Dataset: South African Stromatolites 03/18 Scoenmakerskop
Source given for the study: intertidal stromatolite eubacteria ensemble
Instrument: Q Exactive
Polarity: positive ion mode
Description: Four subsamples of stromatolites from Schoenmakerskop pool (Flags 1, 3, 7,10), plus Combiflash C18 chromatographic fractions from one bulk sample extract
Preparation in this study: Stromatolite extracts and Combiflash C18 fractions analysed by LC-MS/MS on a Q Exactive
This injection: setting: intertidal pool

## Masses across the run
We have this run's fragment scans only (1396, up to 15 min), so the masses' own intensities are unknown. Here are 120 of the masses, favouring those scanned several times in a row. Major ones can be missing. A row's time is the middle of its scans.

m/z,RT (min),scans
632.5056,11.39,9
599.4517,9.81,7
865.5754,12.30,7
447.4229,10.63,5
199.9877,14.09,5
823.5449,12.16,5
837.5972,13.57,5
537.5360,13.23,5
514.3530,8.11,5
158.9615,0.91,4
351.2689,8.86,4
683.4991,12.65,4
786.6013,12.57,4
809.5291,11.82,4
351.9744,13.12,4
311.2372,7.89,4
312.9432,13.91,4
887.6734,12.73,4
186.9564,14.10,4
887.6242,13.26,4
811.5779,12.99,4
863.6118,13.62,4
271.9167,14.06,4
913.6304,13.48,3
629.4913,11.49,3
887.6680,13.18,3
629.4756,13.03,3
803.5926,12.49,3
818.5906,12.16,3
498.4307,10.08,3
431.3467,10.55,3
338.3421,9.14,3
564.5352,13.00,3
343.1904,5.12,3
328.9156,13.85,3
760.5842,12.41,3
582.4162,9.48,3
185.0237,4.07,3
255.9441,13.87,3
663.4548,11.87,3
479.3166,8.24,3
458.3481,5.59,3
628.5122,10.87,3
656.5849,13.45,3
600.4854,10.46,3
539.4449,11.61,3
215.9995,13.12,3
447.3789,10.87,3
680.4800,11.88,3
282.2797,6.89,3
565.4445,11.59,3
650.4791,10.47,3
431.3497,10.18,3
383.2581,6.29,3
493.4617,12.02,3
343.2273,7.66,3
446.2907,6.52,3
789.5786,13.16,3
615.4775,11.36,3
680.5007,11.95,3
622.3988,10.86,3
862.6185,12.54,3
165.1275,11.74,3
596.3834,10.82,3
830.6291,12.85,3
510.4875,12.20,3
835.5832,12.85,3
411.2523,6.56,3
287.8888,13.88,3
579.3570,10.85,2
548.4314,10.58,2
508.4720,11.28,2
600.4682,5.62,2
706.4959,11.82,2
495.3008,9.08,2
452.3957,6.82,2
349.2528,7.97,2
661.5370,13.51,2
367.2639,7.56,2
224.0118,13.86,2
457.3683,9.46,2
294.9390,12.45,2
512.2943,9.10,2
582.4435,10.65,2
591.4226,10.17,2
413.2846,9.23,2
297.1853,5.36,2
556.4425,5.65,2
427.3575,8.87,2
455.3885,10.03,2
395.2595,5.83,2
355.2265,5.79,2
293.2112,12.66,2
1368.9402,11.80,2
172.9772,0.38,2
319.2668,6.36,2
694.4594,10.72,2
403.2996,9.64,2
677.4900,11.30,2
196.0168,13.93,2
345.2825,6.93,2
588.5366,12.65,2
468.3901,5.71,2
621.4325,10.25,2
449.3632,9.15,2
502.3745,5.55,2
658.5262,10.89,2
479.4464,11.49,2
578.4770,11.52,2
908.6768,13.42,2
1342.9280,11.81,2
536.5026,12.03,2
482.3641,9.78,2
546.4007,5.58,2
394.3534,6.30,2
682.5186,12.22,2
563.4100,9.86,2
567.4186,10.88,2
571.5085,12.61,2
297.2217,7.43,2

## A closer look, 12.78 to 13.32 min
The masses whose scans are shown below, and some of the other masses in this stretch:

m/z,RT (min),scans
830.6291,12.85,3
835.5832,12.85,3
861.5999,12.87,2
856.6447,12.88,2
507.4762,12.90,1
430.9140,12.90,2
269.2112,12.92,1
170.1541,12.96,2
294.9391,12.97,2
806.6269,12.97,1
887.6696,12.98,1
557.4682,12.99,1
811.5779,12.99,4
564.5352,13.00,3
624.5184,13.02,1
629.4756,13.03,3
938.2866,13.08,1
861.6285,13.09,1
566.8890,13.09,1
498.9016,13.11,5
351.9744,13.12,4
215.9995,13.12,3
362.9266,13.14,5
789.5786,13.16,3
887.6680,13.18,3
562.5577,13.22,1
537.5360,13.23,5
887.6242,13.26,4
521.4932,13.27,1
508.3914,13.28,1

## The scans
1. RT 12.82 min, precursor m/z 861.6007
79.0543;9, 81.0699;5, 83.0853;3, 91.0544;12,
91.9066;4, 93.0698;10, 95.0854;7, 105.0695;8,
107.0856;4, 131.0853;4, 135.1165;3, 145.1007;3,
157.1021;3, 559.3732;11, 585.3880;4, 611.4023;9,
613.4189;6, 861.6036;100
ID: Tentative composition C55H82NaO6+.
Peak assignments:
79.0543 C6H7+
81.0699 C6H9+
83.0853 C6H11+
91.0544 C7H7+
93.0698 C7H9+
95.0854 C7H11+
105.0695 C8H9+
107.0856 C8H11+
131.0853 C10H11+
135.1165 C10H15+
145.1007 C11H13+
157.1021 C12H13+
861.6036 C55H82NaO6+ (precursor)

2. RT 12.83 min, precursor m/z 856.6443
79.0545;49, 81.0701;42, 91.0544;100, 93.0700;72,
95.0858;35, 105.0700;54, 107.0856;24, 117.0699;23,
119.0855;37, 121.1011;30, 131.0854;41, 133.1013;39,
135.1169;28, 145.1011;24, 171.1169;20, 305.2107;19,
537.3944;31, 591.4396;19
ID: Likely formula C55H82O6 ([M+NH4]+, ion C55H86NO6+). Likely class: Glycerolipids.
Peak assignments:
79.0545 C6H7+
81.0701 C6H9+
91.0544 C7H7+
93.0700 C7H9+
95.0858 C7H11+
105.0700 C8H9+
107.0856 C8H11+
117.0699 C9H9+
119.0855 C9H11+
131.0854 C10H11+
133.1013 C10H13+
135.1169 C10H15+
145.1011 C11H13+
171.1169 C13H15+
305.2107 C19H29O3+
537.3944 C35H53O4+
591.4396 C39H59O4+

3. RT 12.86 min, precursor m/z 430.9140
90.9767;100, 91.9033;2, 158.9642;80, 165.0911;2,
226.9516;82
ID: Likely salt cluster ion.

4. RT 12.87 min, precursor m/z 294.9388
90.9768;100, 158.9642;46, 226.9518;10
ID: Likely salt cluster ion.

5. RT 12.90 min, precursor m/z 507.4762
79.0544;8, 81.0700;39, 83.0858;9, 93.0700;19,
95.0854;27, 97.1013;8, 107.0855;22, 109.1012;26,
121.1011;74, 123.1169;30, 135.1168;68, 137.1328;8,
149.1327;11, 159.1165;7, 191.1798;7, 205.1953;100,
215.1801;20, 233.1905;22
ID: Formula candidates: C33H63O3+ 0.53. Under C33H63O3+: assigned ions: 233.1905 C16H25O+, 215.1801 C16H23+, 205.1953 C15H25+, 191.1798 C14H23+, 159.1165 C12H15+, 149.1327 C11H17+, 137.1328 C10H17+, 135.1168 C10H15+, 123.1169 C9H15+, 109.1012 C8H13+, 107.0855 C8H11+, 97.1013 C7H13+, 95.0854 C7H11+, 93.0700 C7H9+, 83.0858 C6H11+, 81.0700 C6H9+, 79.0544 C6H7+.

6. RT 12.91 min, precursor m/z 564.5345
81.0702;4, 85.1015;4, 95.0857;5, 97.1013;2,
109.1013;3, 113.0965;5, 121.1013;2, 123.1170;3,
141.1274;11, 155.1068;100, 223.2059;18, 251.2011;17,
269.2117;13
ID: Tentative composition C36H70NO3+. A better scan would help confirm this.
Peak assignments:
95.0857 C7H11+
113.0965 C7H13O+
141.1274 C9H17O+
155.1068 C9H15O2+
223.2059 C15H27O+
251.2011 C16H27O2+
269.2117 C16H29O3+

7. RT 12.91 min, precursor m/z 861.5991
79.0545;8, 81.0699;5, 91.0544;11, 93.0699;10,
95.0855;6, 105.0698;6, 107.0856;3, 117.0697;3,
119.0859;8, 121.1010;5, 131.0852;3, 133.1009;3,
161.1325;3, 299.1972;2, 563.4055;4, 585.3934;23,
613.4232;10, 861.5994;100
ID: Comes out with scan 2, and the two masses fit one molecule, C55H82O6, as [M+NH4]+ there and [M+Na]+ here. The ion is then C55H82NaO6+.
Peak assignments:
79.0545 C6H7+
81.0699 C6H9+
91.0544 C7H7+
93.0699 C7H9+
95.0855 C7H11+
105.0698 C8H9+
107.0856 C8H11+
117.0697 C9H9+
119.0859 C9H11+
131.0852 C10H11+
133.1009 C10H13+
161.1325 C12H17+
299.1972 C18H28NaO2+
563.4055 C35H56NaO4+
861.5994 C55H82NaO6+ (precursor)

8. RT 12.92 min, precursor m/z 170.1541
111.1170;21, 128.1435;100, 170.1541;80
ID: Likely formula C10H19NO ([M+H]+, ion C10H20NO+).
Peak assignments:
111.1170 C8H15+ (C2H5NO lost)
128.1435 C8H18N+ (C2H2O lost)
170.1541 C10H20NO+ (precursor)

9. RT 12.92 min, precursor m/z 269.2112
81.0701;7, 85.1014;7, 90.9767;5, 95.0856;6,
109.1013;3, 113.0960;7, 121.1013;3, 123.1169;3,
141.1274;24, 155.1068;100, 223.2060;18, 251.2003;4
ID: Composition C16H29O3+; not identified further.
Peak assignments:
81.0701 C6H9+
85.1014 C6H13+
95.0856 C7H11+
113.0960 C7H13O+
141.1274 C9H17O+
155.1068 C9H15O2+
223.2060 C15H27O+ (CH2O2 lost)
251.2003 C16H27O2+ (H2O lost)

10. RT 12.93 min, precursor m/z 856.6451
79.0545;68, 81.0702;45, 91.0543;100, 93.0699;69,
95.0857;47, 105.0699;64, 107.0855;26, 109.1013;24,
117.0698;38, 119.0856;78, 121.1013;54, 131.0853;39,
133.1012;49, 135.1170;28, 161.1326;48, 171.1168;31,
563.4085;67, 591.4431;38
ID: triacylglycerol; TG 52:12; C55H82O6; [M+NH4]+. Only the total of carbons and double bonds is known.
Peak assignments:
79.0545 C6H7+
81.0702 C6H9+
91.0543 C7H7+
93.0699 C7H9+
95.0857 C7H11+
105.0699 C8H9+
107.0855 C8H11+
109.1013 C8H13+
117.0698 C9H9+
119.0856 C9H11+
131.0853 C10H11+
133.1012 C10H13+
135.1170 C10H15+
161.1326 C12H17+
171.1168 C13H15+
563.4085 C37H55O4+
591.4431 C39H59O4+

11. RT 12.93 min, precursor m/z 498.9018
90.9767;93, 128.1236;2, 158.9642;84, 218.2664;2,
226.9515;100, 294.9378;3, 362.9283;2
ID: Likely salt cluster ion.

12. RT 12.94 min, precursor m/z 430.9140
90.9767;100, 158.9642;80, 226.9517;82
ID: Likely salt cluster ion.

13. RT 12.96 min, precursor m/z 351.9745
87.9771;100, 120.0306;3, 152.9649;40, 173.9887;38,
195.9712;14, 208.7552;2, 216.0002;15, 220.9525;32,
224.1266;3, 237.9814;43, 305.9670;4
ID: Likely inorganic or metal-containing ion.

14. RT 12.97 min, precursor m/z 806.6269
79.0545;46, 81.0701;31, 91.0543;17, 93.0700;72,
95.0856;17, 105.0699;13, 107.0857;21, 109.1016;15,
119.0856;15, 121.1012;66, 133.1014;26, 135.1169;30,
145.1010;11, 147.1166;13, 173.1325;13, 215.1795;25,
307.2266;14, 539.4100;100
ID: [M+NH4]+ of TG 48:9, C51H80O6 (rule-based lipid annotation). Sum composition; the individual chains are not resolved.
Peak assignments:
79.0545 C6H7+
81.0701 C6H9+
91.0543 C7H7+
93.0700 C7H9+
95.0856 C7H11+
105.0699 C8H9+
107.0857 C8H11+
109.1016 C8H13+
119.0856 C9H11+
133.1014 C10H13+
135.1169 C10H15+
145.1010 C11H13+
147.1166 C11H15+
173.1325 C13H17+
215.1795 C16H23+
307.2266 C19H31O3+
539.4100 C35H55O4+

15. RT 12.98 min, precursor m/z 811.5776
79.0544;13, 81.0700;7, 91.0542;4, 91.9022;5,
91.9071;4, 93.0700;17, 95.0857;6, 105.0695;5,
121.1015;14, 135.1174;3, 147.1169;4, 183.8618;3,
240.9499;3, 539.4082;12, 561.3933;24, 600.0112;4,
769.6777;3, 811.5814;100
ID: Fragments with one fitting formula: 147.1169 C11H15+, 135.1174 C10H15+, 105.0695 C8H9+, 95.0857 C7H11+, 93.0700 C7H9+, 91.0542 C7H7+, 81.0700 C6H9+, 79.0544 C6H7+. Commonly read as 91.0542 (benzyl or tropylium), though other structures fit.

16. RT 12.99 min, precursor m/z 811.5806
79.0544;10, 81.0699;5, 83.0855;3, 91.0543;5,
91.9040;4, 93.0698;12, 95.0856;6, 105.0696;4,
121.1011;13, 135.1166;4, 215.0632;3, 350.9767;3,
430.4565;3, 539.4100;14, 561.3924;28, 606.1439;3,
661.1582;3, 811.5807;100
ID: Fragments with one fitting formula: 135.1166 C10H15+, 105.0696 C8H9+, 95.0856 C7H11+, 93.0698 C7H9+, 91.0543 C7H7+, 83.0855 C6H11+, 81.0699 C6H9+, 79.0544 C6H7+. Commonly read as 91.0543 (benzyl or tropylium), though other structures fit.

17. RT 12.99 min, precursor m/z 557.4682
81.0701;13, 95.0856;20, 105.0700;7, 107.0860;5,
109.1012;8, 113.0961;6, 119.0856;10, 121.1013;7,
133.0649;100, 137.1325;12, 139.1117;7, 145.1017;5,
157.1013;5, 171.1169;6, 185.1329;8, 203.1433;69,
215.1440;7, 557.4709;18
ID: Fragments with one fitting formula: 171.1169 C13H15+, 157.1013 C12H13+, 137.1325 C10H17+, 119.0856 C9H11+, 113.0961 C7H13O+, 109.1012 C8H13+, 105.0700 C8H9+, 95.0856 C7H11+, 81.0701 C6H9+.

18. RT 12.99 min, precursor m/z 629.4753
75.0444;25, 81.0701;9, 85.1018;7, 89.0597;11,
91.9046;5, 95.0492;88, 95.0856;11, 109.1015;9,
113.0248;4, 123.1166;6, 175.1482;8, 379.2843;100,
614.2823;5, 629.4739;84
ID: Tentative composition C37H66NaO6+.
Peak assignments:
75.0444 C3H7O2+
81.0701 C6H9+
85.1018 C6H13+
95.0492 C6H7O+
95.0856 C7H11+
109.1015 C8H13+
123.1166 C9H15+
175.1482 C13H19+
379.2843 C23H39O4+
629.4739 C37H66NaO6+ (precursor)

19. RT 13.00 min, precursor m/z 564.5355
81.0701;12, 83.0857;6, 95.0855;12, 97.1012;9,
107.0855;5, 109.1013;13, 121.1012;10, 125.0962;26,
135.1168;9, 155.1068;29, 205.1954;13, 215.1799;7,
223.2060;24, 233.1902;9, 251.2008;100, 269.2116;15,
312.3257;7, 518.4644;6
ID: Tentative composition C36H70NO3+.
Peak assignments:
81.0701 C6H9+
83.0857 C6H11+
95.0855 C7H11+
97.1012 C7H13+
107.0855 C8H11+
109.1013 C8H13+
125.0962 C8H13O+
135.1168 C10H15+
155.1068 C9H15O2+
205.1954 C15H25+
215.1799 C16H23+
223.2060 C15H27O+
233.1902 C16H25O+
251.2008 C16H27O2+
269.2116 C16H29O3+
312.3257 C20H42NO+

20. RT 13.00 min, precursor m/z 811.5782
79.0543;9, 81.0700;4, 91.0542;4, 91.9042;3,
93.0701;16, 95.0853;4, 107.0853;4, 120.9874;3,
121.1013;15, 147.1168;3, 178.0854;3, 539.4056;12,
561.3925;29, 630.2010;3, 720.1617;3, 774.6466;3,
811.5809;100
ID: Fragments with one fitting formula: 147.1168 C11H15+, 107.0853 C8H11+, 95.0853 C7H11+, 93.0701 C7H9+, 91.0542 C7H7+, 81.0700 C6H9+, 79.0543 C6H7+.

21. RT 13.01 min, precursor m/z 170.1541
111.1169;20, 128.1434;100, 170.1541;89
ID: Likely formula C10H19NO ([M+H]+, ion C10H20NO+).
Peak assignments:
111.1169 C8H15+ (C2H5NO lost)
128.1434 C8H18N+ (C2H2O lost)
170.1541 C10H20NO+ (precursor)

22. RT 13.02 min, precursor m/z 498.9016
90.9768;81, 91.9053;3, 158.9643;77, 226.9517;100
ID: Likely salt cluster ion.

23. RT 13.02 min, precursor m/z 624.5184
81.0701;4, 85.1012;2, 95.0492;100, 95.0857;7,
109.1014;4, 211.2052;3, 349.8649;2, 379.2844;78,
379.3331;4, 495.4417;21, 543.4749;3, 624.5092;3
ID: Tentative composition C37H70NO6+.
Peak assignments:
81.0701 C6H9+
95.0492 C6H7O+
95.0857 C7H11+
379.2844 C23H39O4+
495.4417 C31H59O4+

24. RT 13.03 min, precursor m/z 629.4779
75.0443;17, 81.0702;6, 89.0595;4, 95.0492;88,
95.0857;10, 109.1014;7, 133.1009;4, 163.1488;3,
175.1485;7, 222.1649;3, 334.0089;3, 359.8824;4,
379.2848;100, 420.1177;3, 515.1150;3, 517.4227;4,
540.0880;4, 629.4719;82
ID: Formula candidates: C39H65O6+ 0.81. The first would be C39H64O6 as [M+H]+. Under C39H65O6+: assigned ions: 379.2848 C23H39O4+, 175.1485 C13H19+, 133.1009 C10H13+, 109.1014 C8H13+, 95.0857 C7H11+, 95.0492 C6H7O+, 81.0702 C6H9+, 75.0443 C3H7O2+.

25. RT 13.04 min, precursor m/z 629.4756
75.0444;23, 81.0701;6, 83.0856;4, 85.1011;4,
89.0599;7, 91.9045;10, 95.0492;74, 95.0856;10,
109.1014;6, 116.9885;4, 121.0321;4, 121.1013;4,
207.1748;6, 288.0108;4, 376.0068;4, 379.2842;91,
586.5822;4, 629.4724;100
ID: Tentative composition C37H66NaO6+.
Peak assignments:
75.0444 C3H7O2+
81.0701 C6H9+
85.1011 C6H13+
95.0492 C6H7O+
95.0856 C7H11+
109.1014 C8H13+
207.1748 C14H23O+
379.2842 C23H39O4+
629.4724 C37H66NaO6+ (precursor)

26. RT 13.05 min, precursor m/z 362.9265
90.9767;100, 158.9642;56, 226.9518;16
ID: Likely salt cluster ion.

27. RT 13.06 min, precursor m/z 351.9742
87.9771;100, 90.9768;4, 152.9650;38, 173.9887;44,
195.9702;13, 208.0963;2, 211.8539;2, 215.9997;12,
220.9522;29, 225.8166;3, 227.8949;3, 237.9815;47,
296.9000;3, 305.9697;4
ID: Likely inorganic or metal-containing ion.

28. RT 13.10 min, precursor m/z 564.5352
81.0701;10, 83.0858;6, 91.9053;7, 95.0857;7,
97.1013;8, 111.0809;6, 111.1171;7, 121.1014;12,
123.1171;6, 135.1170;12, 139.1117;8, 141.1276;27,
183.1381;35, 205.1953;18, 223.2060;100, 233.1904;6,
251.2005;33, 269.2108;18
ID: Tentative composition C36H70NO3+.
Peak assignments:
81.0701 C6H9+
83.0858 C6H11+
95.0857 C7H11+
97.1013 C7H13+
111.0809 C7H11O+
111.1171 C8H15+
123.1171 C9H15+
135.1170 C10H15+
139.1117 C9H15O+
141.1276 C9H17O+
183.1381 C11H19O2+
205.1953 C15H25+
223.2060 C15H27O+
233.1904 C16H25O+
251.2005 C16H27O2+
269.2108 C16H29O3+

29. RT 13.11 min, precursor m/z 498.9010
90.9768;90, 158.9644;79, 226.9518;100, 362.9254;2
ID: Likely salt cluster ion.

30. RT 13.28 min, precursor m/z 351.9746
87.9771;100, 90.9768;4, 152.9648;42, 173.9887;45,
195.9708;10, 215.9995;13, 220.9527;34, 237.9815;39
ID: Likely inorganic or metal-containing ion.

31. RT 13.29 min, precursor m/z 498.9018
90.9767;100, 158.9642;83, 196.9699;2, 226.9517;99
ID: Likely salt cluster ion.

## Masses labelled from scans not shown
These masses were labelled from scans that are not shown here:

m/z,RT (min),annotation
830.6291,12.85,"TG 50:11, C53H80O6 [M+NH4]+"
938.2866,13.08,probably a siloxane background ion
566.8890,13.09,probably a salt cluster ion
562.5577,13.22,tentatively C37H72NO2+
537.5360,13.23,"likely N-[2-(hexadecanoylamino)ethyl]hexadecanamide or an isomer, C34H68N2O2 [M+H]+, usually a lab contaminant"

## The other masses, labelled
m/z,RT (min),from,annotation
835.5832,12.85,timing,probably [M+Na]+ of the molecule that gives 830.6291 (TG 50:11)
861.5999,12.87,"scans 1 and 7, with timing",probably [M+Na]+ of the molecule that gives 856.6447 (TG 52:12)
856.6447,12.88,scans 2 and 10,"TG 52:12, C55H82O6 [M+NH4]+"
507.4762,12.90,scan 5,unknown
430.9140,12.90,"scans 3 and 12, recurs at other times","probably a salt cluster ion (perhaps background, or a peak's tail)"
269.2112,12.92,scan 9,C16H29O3+
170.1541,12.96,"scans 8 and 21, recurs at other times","probably C10H19NO [M+H]+ (perhaps background, or a peak's tail)"
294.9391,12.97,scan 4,probably a salt cluster ion
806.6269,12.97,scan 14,"TG 48:9, C51H80O6 [M+NH4]+"
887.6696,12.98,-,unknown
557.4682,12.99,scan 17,unknown
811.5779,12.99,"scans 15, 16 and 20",unknown
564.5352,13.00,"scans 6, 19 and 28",tentatively C36H70NO3+
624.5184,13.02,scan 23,tentatively C37H70NO6+
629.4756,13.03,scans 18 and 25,tentatively C37H66NaO6+
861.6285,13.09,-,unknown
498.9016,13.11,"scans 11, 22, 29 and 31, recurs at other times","probably a salt cluster ion (perhaps background, or a peak's tail)"
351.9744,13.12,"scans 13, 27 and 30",probably an inorganic or metal-containing ion
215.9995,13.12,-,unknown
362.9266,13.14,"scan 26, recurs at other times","probably a salt cluster ion (perhaps background, or a peak's tail)"
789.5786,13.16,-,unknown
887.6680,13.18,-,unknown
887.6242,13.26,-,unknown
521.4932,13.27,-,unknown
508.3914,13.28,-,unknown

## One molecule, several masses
- At 12.85 min, 2 masses probably come from one molecule, TG 50:11 (C53H80O6): 830.6291 [M+NH4]+ and 835.5832 [M+Na]+.
- At 12.88 min, 2 masses probably come from one molecule, TG 52:12 (C55H82O6): 856.6447 [M+NH4]+ and 861.5999 [M+Na]+.